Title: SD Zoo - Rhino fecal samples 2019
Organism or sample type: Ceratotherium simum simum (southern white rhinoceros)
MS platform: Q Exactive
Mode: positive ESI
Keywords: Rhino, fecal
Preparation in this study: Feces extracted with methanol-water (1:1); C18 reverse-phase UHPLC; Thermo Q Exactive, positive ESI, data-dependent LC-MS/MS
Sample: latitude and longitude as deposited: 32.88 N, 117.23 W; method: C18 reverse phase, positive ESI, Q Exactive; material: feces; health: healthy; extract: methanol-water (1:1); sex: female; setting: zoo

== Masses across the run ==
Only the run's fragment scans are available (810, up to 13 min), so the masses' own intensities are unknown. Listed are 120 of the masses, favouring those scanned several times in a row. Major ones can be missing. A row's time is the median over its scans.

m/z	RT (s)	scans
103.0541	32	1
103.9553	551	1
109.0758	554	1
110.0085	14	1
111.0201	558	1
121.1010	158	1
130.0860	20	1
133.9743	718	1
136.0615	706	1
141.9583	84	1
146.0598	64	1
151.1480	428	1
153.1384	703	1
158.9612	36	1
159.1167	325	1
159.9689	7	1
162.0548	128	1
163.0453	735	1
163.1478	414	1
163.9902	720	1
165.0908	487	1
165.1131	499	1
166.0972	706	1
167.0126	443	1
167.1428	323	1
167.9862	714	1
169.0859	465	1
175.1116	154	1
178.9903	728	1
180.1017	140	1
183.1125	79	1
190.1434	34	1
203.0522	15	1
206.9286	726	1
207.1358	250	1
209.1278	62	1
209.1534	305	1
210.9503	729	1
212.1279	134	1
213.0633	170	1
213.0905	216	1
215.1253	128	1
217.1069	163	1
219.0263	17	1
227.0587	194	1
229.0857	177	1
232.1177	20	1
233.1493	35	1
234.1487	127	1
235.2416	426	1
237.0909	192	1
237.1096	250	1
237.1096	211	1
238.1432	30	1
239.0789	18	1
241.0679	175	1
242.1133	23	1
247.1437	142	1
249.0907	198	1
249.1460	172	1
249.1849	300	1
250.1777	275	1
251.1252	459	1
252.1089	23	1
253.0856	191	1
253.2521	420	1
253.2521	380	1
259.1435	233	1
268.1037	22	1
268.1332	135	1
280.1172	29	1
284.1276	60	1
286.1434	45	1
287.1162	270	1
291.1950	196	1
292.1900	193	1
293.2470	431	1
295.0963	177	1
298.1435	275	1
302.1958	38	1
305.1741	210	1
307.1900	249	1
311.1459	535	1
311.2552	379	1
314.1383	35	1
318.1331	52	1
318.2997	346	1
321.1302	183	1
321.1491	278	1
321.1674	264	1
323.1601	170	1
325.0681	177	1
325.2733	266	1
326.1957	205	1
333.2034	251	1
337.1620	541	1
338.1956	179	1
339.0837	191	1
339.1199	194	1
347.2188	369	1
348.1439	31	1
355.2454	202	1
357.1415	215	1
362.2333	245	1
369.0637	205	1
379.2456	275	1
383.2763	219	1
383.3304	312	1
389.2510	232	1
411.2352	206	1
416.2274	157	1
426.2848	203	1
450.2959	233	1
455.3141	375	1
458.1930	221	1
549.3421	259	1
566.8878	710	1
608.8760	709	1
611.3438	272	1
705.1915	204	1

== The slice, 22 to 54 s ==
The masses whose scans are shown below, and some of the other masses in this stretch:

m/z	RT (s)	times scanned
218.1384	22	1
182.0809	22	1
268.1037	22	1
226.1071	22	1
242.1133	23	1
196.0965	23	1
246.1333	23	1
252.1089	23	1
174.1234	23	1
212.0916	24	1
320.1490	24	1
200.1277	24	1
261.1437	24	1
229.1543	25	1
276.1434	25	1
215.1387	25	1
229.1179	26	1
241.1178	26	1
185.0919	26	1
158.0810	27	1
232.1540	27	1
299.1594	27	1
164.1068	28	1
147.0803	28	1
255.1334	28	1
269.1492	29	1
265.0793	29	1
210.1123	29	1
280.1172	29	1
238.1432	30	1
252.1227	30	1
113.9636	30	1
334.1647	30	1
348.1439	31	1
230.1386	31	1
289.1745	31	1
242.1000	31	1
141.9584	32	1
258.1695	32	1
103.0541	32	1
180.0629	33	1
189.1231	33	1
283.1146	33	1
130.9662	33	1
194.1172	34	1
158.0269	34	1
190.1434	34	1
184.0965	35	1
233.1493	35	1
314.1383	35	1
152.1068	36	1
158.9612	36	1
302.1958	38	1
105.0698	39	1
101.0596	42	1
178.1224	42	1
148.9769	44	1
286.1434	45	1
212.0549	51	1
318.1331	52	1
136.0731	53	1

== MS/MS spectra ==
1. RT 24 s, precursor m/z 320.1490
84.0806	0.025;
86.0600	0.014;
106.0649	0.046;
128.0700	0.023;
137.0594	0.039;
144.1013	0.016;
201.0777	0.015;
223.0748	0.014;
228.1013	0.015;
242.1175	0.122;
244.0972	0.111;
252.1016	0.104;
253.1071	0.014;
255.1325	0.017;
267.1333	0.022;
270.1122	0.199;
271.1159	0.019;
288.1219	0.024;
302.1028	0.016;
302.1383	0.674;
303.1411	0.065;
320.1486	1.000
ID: Likely formula C17H21NO5 ([M+H]+, ion C17H22NO5+). Estimated probability 0.99.
Peaks:
106.0649 = C7H8N+
137.0594 = C8H9O2+
242.1175 = C15H16NO2+ loss of C2H6O3
244.0972 = C14H14NO3+ loss of C3H8O2
252.1016 = C16H14NO2+
270.1122 = C16H16NO3+
302.1383 = C17H20NO4+ loss of H2O
320.1486 = C17H22NO5+ precursor

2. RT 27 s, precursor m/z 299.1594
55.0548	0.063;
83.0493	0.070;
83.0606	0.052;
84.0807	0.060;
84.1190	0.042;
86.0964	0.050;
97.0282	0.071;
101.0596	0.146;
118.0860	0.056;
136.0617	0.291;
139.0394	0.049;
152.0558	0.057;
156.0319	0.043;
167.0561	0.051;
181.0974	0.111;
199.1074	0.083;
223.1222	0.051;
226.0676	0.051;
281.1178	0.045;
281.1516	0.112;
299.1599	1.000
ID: The ion is C14H23N2O5+. This scan alone may not settle the call. Estimated probability 0.94.
Peaks:
55.0548 = C4H7+
83.0493 = C5H7O+
83.0606 = C4H7N2+
84.0807 = C5H10N+
86.0964 = C5H12N+
97.0282 = C5H5O2+
101.0596 = C5H9O2+
118.0860 = C5H12NO2+
139.0394 = C7H7O3+
152.0558 = C4H10NO5+
181.0974 = C9H13N2O2+
199.1074 = C9H15N2O3+
299.1599 = C14H23N2O5+ precursor

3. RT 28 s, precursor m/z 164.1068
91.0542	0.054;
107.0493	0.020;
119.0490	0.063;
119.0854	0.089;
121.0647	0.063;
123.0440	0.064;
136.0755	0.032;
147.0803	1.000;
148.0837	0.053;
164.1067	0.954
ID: The ion is C10H14NO+. Estimated probability 0.99.
Peaks:
91.0542 = C7H7+ loss of C3H7NO
119.0490 = C8H7O+ loss of C2H7N
119.0854 = C9H11+ loss of CH3NO
121.0647 = C8H9O+ loss of C2H5N
147.0803 = C10H11O+ loss of NH3
164.1067 = C10H14NO+ precursor

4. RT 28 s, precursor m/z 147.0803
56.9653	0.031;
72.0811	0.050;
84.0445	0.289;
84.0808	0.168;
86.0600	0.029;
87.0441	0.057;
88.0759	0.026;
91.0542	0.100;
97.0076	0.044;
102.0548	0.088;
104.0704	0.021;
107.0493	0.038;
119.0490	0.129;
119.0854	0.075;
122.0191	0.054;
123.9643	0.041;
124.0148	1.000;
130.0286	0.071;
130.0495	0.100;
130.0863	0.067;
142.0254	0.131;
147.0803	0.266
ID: Losses from the precursor: C2H4 to 119.0490. By mass alone: 119.0854 C9H11+, 91.0542 C7H7+, 84.0808 C5H10N+.

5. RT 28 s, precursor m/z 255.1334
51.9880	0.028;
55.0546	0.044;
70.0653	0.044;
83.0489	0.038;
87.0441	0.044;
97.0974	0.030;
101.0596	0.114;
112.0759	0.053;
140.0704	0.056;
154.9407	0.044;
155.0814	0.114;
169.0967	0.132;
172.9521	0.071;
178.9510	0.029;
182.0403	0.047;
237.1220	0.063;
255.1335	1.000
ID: The ion is C12H19N2O4+. This scan alone may not settle the call. Estimated probability 0.95.
Peaks:
55.0546 = C4H7+
70.0653 = C4H8N+
83.0489 = C5H7O+
87.0441 = C4H7O2+
101.0596 = C5H9O2+
112.0759 = C6H10NO+
140.0704 = C7H10NO2+
155.0814 = C7H11N2O2+
169.0967 = C8H13N2O2+ loss of C4H6O2
255.1335 = C12H19N2O4+ precursor

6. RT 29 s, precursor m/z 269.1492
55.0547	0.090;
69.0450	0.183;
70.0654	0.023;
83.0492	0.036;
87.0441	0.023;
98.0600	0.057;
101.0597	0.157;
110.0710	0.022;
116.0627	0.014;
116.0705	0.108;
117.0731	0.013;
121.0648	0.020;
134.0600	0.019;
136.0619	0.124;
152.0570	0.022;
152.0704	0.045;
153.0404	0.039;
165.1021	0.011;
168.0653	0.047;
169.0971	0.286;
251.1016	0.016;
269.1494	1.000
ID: Ion formula probably C13H21N2O4+. This scan alone may not settle the call. Estimated probability 0.79.
Peaks:
55.0547 = C4H7+
69.0450 = C3H5N2+
70.0654 = C4H8N+
83.0492 = C5H7O+
87.0441 = C4H7O2+
98.0600 = C5H8NO+
101.0597 = C5H9O2+
116.0705 = C5H10NO2+
121.0648 = C8H9O+
134.0600 = C8H8NO+
152.0704 = C8H10NO2+
168.0653 = C8H10NO3+
169.0971 = C8H13N2O2+
269.1494 = C13H21N2O4+ precursor

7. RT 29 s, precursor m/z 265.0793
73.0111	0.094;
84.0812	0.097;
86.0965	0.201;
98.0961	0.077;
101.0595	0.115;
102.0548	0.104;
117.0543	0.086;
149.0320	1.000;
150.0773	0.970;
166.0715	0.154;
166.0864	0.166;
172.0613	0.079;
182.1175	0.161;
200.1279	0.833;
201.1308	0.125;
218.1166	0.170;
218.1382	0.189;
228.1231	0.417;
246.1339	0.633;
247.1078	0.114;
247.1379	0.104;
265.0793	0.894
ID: Likely Thymidine, Cc1cn(C2CC(O)C(CO)O2)c(=O)[nH]c1=O (C10H14N2O5, [M+Na]+).

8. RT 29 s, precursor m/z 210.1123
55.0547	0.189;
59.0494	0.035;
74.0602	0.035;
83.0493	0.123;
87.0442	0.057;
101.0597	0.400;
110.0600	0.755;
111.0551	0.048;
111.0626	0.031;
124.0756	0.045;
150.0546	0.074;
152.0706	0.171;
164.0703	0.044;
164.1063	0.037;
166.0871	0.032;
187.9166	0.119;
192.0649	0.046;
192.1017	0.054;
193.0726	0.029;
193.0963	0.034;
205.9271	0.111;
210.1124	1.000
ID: The ion is C11H16NO3+. Estimated probability 0.99.
Peaks:
55.0547 = C4H7+
59.0494 = C3H7O+
74.0602 = C3H8NO+
83.0493 = C5H7O+
87.0442 = C4H7O2+
101.0597 = C5H9O2+
110.0600 = C6H8NO+
124.0756 = C7H10NO+ loss of C4H6O2
150.0546 = C8H8NO2+ loss of C3H8O
152.0706 = C8H10NO2+ loss of C3H6O
164.0703 = C9H10NO2+ loss of C2H6O
164.1063 = C10H14NO+ loss of CH2O2
166.0871 = C9H12NO2+ loss of C2H4O
192.1017 = C11H14NO2+ loss of H2O
210.1124 = C11H16NO3+ precursor
Candidates for C11H15NO3 [M+H]+, with the chance of each:
5-(4-methyl-2-oxo-1-pyridinyl)pentanoic acid, Cc1ccn(CCCCC(=O)O)c(=O)c1 (0.06)
5-(3-methyl-2-oxo-1-pyridinyl)pentanoic acid, Cc1cccn(CCCCC(=O)O)c1=O (0.04)
other (0.90)

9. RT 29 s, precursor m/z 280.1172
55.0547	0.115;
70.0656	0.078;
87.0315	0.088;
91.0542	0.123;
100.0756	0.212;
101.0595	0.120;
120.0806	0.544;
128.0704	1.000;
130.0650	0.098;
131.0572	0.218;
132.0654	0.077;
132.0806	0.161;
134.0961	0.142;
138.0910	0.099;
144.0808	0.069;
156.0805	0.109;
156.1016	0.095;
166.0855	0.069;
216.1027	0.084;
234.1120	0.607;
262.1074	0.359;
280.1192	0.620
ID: The ion is C14H18NO5+. Estimated probability 0.99.
Peaks:
55.0547 = C4H7+
70.0656 = C4H8N+
91.0542 = C7H7+
100.0756 = C5H10NO+
101.0595 = C5H9O2+
120.0806 = C8H10N+
128.0704 = C6H10NO2+
130.0650 = C9H8N+
132.0654 = C5H10NO3+
132.0806 = C9H10N+
134.0961 = C9H12N+
138.0910 = C8H12NO+
144.0808 = C10H10N+
156.0805 = C11H10N+
156.1016 = C8H14NO2+
166.0855 = C9H12NO2+
216.1027 = C13H14NO2+ loss of CH2O2 + H2O
234.1120 = C13H16NO3+ loss of CH2O2
262.1074 = C14H16NO4+ loss of H2O
280.1192 = C14H18NO5+ precursor

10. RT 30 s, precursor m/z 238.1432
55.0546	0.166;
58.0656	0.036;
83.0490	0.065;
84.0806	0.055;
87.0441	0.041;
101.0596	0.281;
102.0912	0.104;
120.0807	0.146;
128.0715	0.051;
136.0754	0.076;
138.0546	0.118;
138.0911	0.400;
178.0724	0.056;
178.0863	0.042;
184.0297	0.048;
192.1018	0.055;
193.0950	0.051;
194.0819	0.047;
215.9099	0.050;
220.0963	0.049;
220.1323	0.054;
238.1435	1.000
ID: The ion is C13H20NO3+. Estimated probability 0.99.
Peaks:
55.0546 = C4H7+
58.0656 = C3H8N+
83.0490 = C5H7O+
84.0806 = C5H10N+
87.0441 = C4H7O2+
101.0596 = C5H9O2+
102.0912 = C5H12NO+
120.0807 = C8H10N+
136.0754 = C8H10NO+
138.0546 = C7H8NO2+
138.0911 = C8H12NO+
178.0863 = C10H12NO2+ loss of C3H8O
192.1018 = C11H14NO2+ loss of C2H6O
194.0819 = C10H12NO3+ loss of C3H8
220.1323 = C13H18NO2+ loss of H2O
238.1435 = C13H20NO3+ precursor
Candidates for C13H19NO3 [M+H]+, with the chance of each:
7-Angelylretronecine, CC=C(C)C(=O)OC1CCN2CC=C(CO)C12 (0.38)
CC=C(C)C(=O)OCC1=CCN2CCC(O)C12 (0.07)
CC=C(C)C(=O)OCC1=CCN2CC(O)CC12 (0.06)
CC=C(C)C(=O)OC1CC2C(CO)=CCN2C1 (0.05)
other (0.44)

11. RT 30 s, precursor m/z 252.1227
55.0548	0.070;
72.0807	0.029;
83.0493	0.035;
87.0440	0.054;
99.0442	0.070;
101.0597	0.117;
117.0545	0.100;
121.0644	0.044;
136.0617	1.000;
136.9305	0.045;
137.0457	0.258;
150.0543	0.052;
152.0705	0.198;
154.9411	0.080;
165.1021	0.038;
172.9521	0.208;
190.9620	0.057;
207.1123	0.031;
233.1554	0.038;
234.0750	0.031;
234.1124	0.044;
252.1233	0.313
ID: Ion formula probably C13H18NO4+. This scan alone may not settle the call.

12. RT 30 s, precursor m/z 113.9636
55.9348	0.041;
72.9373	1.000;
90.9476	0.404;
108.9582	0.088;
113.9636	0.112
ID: Likely iron adduct ion: FeC2H4NO+. Estimated probability 0.97.

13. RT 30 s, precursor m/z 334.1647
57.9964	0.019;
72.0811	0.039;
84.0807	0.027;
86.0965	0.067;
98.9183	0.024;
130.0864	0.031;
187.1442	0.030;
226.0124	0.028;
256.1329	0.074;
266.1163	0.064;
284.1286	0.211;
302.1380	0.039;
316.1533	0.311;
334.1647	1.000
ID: Likely formula C18H23NO5 ([M+H]+, ion C18H24NO5+). Estimated probability 0.93.
Peaks:
72.0811 = C4H10N+
84.0807 = C5H10N+
86.0965 = C5H12N+
130.0864 = C6H12NO2+
256.1329 = C16H18NO2+ loss of C2H6O3
284.1286 = C17H18NO3+
302.1380 = C17H20NO4+ loss of CH4O
316.1533 = C18H22NO4+ loss of H2O
334.1647 = C18H24NO5+ precursor
Candidates for C18H23NO5 [M+H]+, with the chance of each:
COC1C=CC2(c3cc4c(cc3CO)OCO4)C(O)CN(C)C2C1 (0.12)
COC1(O)CC23CCCN2CCc2cc4c(cc2C3C1O)OCO4 (0.07)
COC1CCC23c4cc5c(cc4COC2(O)CN(C)C3C1)OCO5 (0.05)
other (0.76)

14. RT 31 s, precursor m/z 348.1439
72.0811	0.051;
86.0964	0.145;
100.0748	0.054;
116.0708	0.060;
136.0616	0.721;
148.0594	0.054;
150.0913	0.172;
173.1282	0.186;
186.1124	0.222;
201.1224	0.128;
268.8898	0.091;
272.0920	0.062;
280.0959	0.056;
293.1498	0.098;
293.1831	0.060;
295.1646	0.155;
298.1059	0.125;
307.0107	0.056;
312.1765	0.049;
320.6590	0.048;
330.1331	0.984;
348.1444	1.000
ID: Ion formula probably C18H22NO6+. Estimated probability 0.65.
Peaks:
72.0811 = C4H10N+
86.0964 = C5H12N+
100.0748 = C5H10NO+
116.0708 = C5H10NO2+
148.0594 = C5H10NO4+
150.0913 = C9H12NO+
186.1124 = C9H16NO3+
272.0920 = C15H14NO4+ loss of C3H8O2
280.0959 = C17H14NO3+
330.1331 = C18H20NO5+ loss of H2O
348.1444 = C18H22NO6+ precursor

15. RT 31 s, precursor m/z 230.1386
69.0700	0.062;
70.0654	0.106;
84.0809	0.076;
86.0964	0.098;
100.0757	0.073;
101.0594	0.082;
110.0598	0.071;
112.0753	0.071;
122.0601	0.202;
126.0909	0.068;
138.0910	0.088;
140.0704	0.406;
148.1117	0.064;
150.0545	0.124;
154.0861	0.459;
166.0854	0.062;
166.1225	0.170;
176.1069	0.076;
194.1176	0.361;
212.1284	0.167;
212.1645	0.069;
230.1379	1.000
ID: Ion formula probably C11H20NO4+. Estimated probability 0.85.
Peaks:
69.0700 = C5H9+
70.0654 = C4H8N+
84.0809 = C5H10N+
86.0964 = C5H12N+
100.0757 = C5H10NO+
101.0594 = C5H9O2+
110.0598 = C6H8NO+
112.0753 = C6H10NO+
122.0601 = C7H8NO+
126.0909 = C7H12NO+
138.0910 = C8H12NO+ loss of C3H8O3
140.0704 = C7H10NO2+ loss of C4H10O2
148.1117 = C10H14N+
150.0545 = C8H8NO2+
154.0861 = C8H12NO2+ loss of C3H8O2
166.0854 = C9H12NO2+
166.1225 = C10H16NO+ loss of CH2O2 + H2O
176.1069 = C11H14NO+ loss of 3 H2O
194.1176 = C11H16NO2+ loss of 2 H2O
212.1284 = C11H18NO3+ loss of H2O
230.1379 = C11H20NO4+ precursor

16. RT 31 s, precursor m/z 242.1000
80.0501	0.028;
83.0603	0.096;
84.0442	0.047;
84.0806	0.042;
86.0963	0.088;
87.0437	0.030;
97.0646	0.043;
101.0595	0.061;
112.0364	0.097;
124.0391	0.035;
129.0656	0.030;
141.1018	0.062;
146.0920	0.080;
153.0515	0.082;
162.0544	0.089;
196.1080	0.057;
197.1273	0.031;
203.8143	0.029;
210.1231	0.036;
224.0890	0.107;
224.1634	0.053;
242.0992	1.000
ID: Tentatively pantothenic acid, CC(C)(CO)C(O)C(=O)NCCC(=O)O (C9H17NO5, [M+Na]+). This scan alone may not settle the call. Estimated probability 0.51.
Peaks:
80.0501 = C5H6N+
84.0442 = C4H6NO+
84.0806 = C5H10N+
86.0963 = C5H12N+
87.0437 = C4H7O2+
97.0646 = C6H9O+
101.0595 = C5H9O2+
112.0364 = C3H7NNaO2+
124.0391 = C6H6NO2+
153.0515 = C6H10NaO3+ loss of C3H7NO2
224.0890 = C9H15NNaO4+ loss of H2O
242.0992 = C9H17NNaO5+ precursor
Candidates for C9H17NO5 [M+Na]+, with the chance of each:
pantothenic acid, CC(C)(CO)C(O)C(=O)NCCC(=O)O (0.51)
other (0.49)

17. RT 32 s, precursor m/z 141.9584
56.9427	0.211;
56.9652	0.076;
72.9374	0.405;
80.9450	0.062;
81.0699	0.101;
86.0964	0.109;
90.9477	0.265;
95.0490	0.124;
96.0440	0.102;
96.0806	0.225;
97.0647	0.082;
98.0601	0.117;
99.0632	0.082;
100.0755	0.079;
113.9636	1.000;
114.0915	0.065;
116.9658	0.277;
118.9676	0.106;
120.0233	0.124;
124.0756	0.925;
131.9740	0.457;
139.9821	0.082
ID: Likely iron adduct ion: FeC3H4NO2+. Estimated probability 0.90.

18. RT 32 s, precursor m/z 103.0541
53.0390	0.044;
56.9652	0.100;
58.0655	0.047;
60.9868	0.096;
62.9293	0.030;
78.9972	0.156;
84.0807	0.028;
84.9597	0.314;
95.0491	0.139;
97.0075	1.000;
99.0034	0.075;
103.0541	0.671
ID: The ion is C8H7+. Possibly formed in the source. Much of the strong signal is not assigned to this ion.

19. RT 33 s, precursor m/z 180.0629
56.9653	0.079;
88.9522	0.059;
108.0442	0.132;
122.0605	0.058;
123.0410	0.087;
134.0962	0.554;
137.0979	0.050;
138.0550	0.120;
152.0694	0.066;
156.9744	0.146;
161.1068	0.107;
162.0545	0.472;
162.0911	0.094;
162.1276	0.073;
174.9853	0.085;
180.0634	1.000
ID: The ion is C7H11NNaO3+. Another ion of the same compound would help confirm this.

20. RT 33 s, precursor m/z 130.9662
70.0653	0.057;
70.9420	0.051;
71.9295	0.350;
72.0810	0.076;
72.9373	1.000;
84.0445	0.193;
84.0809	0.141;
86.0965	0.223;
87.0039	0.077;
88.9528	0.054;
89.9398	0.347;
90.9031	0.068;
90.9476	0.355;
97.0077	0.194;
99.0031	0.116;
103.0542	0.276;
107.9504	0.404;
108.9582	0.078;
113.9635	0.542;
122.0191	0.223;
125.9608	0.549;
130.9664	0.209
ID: Likely iron adduct ion: FeC2H5NO2+. Estimated probability 0.97.

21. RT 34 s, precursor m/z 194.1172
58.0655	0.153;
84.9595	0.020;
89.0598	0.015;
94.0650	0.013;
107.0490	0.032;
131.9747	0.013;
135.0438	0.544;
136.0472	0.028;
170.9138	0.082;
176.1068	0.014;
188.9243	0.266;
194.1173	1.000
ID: [M]+ of C11H16NO2; a weak lead is (4-carboxyphenyl)methyl-trimethylazanium, C[N+](C)(C)Cc1ccc(C(=O)O)cc1 or something close to it. Estimated probability 0.51. Likely class: Benzene and substituted derivatives.
Peaks:
58.0655 = C3H8N+
107.0490 = C7H7O+ loss of C4H9NO
135.0438 = C8H7O2+ loss of C3H9N
194.1173 = C11H16NO2+ precursor
Candidates for C11H16NO2 [M]+, with the chance of each:
(4-carboxyphenyl)methyl-trimethylazanium, C[N+](C)(C)Cc1ccc(C(=O)O)cc1 (0.39)
(3-carboxyphenyl)methyl-trimethylazanium, C[N+](C)(C)Cc1cccc(C(=O)O)c1 (0.03)
other (0.58)

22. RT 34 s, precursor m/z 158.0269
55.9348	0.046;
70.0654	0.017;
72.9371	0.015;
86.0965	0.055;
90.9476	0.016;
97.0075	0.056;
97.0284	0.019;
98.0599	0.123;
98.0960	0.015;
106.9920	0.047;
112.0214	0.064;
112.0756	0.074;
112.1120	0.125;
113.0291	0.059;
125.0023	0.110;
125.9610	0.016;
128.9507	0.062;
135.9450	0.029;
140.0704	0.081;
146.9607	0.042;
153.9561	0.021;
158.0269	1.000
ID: Ion formula probably C6H8NO2S+. The call may need more than this one scan.

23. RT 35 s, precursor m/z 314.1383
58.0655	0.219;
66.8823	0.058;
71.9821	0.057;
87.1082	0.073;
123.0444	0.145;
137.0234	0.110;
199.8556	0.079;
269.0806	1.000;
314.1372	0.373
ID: The ion is C18H20NO4+. Estimated probability 0.99.
Peaks:
58.0655 = C3H8N+
123.0444 = C7H7O2+
137.0234 = C7H5O3+
269.0806 = C16H13O4+ loss of C2H7N
314.1372 = C18H20NO4+ precursor

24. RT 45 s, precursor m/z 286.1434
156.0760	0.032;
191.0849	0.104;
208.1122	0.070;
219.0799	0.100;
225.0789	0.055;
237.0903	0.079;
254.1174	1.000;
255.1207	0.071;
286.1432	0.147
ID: Likely formula C17H19NO3 ([M+H]+, ion C17H20NO3+). Estimated probability 0.95.
Peaks:
191.0849 = C15H11+
208.1122 = C15H14N+ loss of C2H6O3
219.0799 = C16H11O+
237.0903 = C16H13O2+
254.1174 = C16H16NO2+ loss of CH4O
286.1432 = C17H20NO3+ precursor
Candidates for C17H19NO3 [M+H]+, with the chance of each:
Erysopine, COC1C=CC2=CCN3CCc4cc(O)c(O)cc4C23C1 (0.40)
COC12CCC(=O)C3Oc4cccc5c4C31CCNC2C5 (0.04)
other (0.56)

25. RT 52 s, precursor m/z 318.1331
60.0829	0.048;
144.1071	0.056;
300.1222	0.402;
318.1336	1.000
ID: Likely formula C17H19NO5 ([M+H]+, ion C17H20NO5+). Estimated probability 0.74.
Peaks:
300.1222 = C17H18NO4+ loss of H2O
318.1336 = C17H20NO5+ precursor

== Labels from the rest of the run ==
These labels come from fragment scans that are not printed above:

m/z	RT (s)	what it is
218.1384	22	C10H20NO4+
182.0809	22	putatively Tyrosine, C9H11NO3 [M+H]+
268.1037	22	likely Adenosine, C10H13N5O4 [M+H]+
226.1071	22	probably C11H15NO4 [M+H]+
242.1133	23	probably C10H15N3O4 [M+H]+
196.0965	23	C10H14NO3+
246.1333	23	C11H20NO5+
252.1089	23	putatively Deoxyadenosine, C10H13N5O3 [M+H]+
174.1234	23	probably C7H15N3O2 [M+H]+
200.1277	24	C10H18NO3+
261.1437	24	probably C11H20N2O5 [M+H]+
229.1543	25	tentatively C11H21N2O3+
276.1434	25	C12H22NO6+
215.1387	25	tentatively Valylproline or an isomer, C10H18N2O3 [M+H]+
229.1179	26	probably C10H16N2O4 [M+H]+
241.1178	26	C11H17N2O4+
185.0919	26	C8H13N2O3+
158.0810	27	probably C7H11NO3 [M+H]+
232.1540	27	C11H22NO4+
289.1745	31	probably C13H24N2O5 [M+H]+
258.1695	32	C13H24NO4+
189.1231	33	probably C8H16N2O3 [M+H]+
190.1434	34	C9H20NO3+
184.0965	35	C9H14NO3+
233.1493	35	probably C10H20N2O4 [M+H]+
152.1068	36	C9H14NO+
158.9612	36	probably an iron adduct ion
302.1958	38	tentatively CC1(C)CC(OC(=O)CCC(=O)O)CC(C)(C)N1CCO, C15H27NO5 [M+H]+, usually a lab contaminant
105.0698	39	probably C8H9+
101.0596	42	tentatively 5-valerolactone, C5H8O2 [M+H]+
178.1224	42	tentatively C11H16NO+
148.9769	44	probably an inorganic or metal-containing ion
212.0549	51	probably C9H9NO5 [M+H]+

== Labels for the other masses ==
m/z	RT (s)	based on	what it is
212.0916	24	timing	probably [M+H-NH3]+ of the molecule that gives 229.1179 (C10H16N2O4)
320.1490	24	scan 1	probably C17H21NO5 [M+H]+
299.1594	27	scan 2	probably C14H23N2O5+
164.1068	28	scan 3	C10H14NO+
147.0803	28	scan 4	unknown
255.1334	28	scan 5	probably C12H19N2O4+
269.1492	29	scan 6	tentatively C13H21N2O4+
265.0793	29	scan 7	likely Thymidine, C10H14N2O5 [M+Na]+
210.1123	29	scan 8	C11H16NO3+
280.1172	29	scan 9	C14H18NO5+
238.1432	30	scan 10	C13H20NO3+
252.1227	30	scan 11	tentatively C13H18NO4+
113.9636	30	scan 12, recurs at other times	probably an iron adduct ion (perhaps background, or a peak's tail)
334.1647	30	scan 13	probably C18H23NO5 [M+H]+
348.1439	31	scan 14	tentatively C18H22NO6+
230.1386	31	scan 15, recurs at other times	tentatively C11H20NO4+ (perhaps background, or a peak's tail)
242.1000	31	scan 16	tentatively pantothenic acid, C9H17NO5 [M+Na]+
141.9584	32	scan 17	probably an iron adduct ion
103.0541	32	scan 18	probably C8H7+ (the spectrum may be mixed)
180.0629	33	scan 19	probably C7H11NNaO3+
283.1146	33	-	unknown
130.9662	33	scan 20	probably an iron adduct ion
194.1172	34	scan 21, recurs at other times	tentatively (4-carboxyphenyl)methyl-trimethylazanium or an isomer, C11H16NO2 [M]+, usually a lab contaminant (perhaps background, or a peak's tail)
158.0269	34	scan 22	tentatively C6H8NO2S+
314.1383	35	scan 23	C18H20NO4+
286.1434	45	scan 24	probably C17H19NO3 [M+H]+
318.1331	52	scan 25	probably C17H19NO5 [M+H]+
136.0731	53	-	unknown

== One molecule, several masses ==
- At 26 s, 2 masses probably come from one molecule, C10H16N2O4: 229.1179 [M+H]+ and 212.0916 [M+H-NH3]+.